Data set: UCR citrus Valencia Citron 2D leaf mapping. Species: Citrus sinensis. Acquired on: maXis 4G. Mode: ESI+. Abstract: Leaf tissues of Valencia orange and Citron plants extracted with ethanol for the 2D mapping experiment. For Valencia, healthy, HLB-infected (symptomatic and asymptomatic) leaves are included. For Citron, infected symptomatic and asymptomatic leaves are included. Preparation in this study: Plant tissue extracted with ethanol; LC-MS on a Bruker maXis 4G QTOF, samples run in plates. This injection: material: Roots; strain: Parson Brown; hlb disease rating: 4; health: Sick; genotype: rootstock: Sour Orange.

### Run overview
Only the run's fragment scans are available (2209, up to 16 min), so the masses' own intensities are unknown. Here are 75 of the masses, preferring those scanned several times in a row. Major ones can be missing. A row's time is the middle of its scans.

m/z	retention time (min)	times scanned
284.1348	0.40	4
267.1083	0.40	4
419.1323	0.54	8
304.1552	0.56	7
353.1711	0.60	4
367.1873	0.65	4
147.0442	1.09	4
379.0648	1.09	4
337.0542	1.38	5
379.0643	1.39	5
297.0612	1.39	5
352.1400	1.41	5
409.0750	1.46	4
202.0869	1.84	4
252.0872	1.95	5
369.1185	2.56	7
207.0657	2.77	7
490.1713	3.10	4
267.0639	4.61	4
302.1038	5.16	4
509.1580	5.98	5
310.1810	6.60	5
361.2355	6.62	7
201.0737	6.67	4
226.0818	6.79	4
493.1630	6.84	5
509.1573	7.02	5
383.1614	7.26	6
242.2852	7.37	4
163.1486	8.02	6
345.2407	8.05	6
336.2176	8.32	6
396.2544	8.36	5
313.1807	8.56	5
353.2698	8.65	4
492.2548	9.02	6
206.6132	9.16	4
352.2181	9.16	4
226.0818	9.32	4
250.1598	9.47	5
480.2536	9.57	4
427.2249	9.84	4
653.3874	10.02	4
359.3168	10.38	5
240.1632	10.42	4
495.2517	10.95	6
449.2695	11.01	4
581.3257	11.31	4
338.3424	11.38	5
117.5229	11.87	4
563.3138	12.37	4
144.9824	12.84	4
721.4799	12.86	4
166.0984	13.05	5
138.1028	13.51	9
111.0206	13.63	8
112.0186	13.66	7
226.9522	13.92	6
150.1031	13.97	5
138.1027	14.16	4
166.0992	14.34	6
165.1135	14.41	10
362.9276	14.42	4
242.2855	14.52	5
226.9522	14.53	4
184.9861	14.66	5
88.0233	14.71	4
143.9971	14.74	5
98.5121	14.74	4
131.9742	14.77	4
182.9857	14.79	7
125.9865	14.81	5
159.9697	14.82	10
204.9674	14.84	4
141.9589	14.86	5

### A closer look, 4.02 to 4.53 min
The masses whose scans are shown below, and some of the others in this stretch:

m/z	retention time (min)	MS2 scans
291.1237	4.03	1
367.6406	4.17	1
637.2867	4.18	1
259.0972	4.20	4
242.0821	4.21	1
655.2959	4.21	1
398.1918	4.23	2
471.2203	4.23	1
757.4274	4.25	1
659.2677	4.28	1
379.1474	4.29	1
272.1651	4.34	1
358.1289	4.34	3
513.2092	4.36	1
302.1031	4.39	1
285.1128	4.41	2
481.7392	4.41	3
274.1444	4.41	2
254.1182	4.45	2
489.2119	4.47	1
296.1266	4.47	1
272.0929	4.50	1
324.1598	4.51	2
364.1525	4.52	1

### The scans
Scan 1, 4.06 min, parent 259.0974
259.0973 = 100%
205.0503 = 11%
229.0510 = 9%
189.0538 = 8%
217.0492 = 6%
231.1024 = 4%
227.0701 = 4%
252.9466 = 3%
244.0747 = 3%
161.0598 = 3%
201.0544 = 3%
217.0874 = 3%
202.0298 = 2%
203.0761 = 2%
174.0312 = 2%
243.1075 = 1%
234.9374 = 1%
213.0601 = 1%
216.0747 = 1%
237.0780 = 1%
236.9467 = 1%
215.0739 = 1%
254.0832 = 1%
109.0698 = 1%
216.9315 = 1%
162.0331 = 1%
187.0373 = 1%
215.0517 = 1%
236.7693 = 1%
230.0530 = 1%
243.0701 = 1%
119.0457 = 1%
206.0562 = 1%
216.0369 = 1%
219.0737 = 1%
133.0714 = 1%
Ion formula C15H15O4+; adduct and structure open. This scan alone may not settle the call.

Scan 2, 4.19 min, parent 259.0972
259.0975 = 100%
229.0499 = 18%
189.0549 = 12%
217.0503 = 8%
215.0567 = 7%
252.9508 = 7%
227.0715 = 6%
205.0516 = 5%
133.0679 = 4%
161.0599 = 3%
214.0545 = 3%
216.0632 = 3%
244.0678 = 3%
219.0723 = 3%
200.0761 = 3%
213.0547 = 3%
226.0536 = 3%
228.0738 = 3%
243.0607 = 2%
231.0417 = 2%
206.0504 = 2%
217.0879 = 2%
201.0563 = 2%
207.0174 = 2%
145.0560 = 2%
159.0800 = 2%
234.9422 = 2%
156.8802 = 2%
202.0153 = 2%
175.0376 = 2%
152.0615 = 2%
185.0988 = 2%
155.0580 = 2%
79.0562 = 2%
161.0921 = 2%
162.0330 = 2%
Ion formula C15H15O4+; adduct and structure open.

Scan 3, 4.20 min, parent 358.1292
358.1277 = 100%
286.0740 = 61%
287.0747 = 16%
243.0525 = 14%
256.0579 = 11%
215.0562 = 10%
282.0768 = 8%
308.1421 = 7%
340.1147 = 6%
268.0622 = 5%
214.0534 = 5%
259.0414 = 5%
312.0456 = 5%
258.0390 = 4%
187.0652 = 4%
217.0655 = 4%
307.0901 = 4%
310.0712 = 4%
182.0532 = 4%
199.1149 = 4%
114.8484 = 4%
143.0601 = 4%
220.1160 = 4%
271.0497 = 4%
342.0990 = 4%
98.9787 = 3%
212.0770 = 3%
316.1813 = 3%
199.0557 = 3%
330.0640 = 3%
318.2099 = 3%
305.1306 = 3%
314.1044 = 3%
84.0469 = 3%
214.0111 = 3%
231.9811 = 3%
Best ion formula, uncertain: C19H20NO6+.

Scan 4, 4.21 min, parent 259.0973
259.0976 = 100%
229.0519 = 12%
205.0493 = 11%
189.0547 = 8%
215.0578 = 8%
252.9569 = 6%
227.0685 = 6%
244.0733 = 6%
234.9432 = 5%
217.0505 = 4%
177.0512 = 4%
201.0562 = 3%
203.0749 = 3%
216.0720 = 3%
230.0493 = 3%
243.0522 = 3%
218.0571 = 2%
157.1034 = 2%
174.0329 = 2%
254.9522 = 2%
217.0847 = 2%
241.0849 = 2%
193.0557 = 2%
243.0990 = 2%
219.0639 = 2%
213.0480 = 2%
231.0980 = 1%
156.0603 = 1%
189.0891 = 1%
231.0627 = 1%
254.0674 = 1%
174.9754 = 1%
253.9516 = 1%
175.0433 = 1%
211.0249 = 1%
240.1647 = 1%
Ion formula C15H15O4+; adduct and structure open.

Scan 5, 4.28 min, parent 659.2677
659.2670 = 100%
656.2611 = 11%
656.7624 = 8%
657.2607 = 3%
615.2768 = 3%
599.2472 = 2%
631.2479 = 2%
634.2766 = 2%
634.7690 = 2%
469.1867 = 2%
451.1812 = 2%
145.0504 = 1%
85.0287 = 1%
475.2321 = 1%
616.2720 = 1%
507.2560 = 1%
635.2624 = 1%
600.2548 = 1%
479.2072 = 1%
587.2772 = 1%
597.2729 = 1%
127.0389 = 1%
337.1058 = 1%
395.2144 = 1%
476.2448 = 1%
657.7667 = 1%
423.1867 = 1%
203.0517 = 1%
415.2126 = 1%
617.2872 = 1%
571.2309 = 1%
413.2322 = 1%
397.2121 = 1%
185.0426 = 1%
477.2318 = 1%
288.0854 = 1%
Best ion formula, uncertain: C32H44NaO13+. Another ion of the same compound would help confirm this.

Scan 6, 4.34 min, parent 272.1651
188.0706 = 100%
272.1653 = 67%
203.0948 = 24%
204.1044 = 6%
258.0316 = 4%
C17H22NO2+; most likely C17H21NO2 as [M+H]+. No structure assigned.
Possible structures for C17H21NO2 [M+H]+ (probability):
COc1cccc2c(=O)cc(CCC=C(C)C)n(C)c12 (in silico) 0.19
other 0.81
Peak formulas, by exact mass:
272.1653 precursor
203.0948 C12H13NO2+•
188.0706 C11H10NO2+

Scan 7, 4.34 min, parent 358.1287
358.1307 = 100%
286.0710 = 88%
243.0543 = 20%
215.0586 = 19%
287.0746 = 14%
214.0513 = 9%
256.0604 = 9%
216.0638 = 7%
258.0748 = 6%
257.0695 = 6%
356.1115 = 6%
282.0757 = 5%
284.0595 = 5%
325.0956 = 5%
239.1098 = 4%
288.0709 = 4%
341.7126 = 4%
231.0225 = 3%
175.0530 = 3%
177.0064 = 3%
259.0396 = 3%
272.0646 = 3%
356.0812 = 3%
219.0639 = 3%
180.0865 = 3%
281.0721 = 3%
C19H20NO6+; most likely C19H19NO6 as [M+H]+. No structure assigned. Likely class: Quinolines and derivatives.
Peak formulas, by exact mass:
358.1307 precursor
286.0710 C15H12NO5+
282.0757 C16H12NO4+
256.0604 C14H10NO4+
215.0586 C12H9NO3+•

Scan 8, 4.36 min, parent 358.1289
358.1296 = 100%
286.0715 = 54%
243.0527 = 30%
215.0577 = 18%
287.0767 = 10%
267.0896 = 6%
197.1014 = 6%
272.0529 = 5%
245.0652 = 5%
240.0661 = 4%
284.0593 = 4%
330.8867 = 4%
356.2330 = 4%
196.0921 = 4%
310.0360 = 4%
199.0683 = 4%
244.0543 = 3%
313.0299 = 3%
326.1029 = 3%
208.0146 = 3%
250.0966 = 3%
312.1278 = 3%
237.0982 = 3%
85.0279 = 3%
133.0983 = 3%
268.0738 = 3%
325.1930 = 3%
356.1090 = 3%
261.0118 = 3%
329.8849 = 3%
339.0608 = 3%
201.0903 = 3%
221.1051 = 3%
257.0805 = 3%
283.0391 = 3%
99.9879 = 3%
Best ion formula, uncertain: C19H20NO6+.
Peak formulas, by exact mass:
358.1296 precursor
326.1029 C18H16NO5+
286.0715 C15H12NO5+
267.0896 C16H13NO3+•
257.0805 C15H13O4+
243.0527 C13H9NO4+•
240.0661 C14H10NO3+
215.0577 C12H9NO3+•
85.0279 C4H5O2+

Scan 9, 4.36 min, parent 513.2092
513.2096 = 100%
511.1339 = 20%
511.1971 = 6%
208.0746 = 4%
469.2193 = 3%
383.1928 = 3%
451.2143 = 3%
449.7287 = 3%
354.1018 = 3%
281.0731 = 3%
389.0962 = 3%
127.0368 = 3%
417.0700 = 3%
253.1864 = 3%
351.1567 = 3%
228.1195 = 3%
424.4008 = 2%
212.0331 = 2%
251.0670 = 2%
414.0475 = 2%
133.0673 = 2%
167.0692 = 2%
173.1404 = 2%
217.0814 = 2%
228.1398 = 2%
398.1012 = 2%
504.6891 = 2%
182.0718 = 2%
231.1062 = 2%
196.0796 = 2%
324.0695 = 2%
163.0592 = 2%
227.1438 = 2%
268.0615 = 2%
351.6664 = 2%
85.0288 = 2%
Best ion formula, uncertain: C26H34NaO9+. Another ion of the same compound would help confirm this.

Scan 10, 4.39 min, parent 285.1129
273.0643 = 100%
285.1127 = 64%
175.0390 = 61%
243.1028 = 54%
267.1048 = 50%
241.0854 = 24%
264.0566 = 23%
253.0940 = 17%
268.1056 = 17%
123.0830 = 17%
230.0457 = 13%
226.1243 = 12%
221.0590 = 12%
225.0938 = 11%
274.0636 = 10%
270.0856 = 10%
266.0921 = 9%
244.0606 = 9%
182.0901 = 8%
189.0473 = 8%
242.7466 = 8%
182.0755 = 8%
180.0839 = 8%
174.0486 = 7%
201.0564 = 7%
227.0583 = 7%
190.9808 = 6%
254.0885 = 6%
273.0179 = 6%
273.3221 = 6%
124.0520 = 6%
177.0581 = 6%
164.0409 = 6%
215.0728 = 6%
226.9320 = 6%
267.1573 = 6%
Best ion formula, uncertain: C17H17O4+.

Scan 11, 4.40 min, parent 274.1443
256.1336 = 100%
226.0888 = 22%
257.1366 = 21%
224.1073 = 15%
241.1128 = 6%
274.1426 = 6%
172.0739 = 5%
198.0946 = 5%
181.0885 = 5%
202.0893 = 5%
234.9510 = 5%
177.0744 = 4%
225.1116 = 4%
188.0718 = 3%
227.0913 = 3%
C16H20NO3+; most likely C16H19NO3 as [M+H]+. No structure assigned. This scan alone may not settle the call.
Peak formulas, by exact mass:
274.1426 precursor
256.1336 C16H18NO2+
224.1073 C15H14NO+

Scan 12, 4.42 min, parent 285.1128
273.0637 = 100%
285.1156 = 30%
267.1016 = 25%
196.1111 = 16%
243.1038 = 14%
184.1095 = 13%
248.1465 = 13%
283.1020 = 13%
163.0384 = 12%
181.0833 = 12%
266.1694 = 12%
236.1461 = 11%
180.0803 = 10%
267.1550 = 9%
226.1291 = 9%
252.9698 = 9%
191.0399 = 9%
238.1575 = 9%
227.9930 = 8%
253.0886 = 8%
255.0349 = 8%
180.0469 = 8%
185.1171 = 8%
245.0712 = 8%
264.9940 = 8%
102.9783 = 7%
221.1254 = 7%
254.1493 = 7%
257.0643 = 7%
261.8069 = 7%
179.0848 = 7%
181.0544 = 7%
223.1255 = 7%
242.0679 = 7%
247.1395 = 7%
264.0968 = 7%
Best ion formula, uncertain: C17H17O4+. Much of the strong signal is not assigned to this ion.

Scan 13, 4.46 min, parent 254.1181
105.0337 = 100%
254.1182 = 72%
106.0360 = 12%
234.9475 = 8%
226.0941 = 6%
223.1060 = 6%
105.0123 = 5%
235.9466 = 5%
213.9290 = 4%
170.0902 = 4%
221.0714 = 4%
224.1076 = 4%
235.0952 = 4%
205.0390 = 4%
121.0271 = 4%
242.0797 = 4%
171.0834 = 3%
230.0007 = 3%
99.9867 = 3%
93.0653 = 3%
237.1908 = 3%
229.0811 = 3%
Best ion formula, uncertain: C16H16NO2+.
Peak formulas, by exact mass:
254.1182 precursor
105.0337 C7H5O+

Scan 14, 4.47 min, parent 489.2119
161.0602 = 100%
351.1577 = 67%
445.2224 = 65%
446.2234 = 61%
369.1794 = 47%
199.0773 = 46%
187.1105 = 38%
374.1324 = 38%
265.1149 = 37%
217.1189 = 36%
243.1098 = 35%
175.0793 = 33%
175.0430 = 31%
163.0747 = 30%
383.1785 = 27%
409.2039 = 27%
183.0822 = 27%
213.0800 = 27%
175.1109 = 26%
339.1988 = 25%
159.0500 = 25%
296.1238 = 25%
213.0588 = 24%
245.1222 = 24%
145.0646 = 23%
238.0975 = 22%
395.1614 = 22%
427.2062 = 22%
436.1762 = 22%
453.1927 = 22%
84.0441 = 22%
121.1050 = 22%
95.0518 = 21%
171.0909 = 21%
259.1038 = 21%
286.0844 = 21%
Neutral losses: CO2 to 445.2224. Low-mass fragments fit 84.0441 C4H6NO+.

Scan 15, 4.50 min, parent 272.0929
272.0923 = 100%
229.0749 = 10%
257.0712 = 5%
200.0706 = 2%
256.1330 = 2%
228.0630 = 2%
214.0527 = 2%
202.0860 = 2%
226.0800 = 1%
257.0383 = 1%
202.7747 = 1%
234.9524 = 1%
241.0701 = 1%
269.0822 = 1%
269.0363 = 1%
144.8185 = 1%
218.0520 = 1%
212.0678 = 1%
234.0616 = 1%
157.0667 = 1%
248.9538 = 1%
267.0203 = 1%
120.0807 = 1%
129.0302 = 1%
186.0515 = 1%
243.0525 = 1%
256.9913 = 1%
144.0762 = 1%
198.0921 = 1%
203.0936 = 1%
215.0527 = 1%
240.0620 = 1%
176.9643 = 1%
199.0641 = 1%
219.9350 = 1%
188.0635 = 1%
Best ion formula, uncertain: C15H14NO4+.

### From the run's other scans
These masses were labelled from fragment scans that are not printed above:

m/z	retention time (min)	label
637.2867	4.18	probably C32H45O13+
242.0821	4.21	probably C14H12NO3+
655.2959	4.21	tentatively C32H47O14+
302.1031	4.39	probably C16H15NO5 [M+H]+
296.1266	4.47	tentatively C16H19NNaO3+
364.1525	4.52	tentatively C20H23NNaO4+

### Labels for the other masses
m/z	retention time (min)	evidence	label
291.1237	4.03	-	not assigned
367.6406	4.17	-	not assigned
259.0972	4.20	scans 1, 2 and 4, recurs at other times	probably C15H15O4+ (perhaps background, or a peak's tail)
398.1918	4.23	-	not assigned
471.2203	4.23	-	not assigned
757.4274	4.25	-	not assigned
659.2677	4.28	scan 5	tentatively C32H44NaO13+
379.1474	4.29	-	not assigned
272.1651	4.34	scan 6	probably C17H21NO2 [M+H]+
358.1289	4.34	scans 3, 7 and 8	probably C19H19NO6 [M+H]+
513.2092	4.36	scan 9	tentatively C26H34NaO9+
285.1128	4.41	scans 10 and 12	tentatively C17H17O4+
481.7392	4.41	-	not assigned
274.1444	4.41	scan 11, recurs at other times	probably C16H19NO3 [M+H]+ (perhaps background, or a peak's tail)
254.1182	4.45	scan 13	tentatively C16H16NO2+
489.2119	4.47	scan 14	not assigned
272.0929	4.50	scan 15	tentatively C15H14NO4+
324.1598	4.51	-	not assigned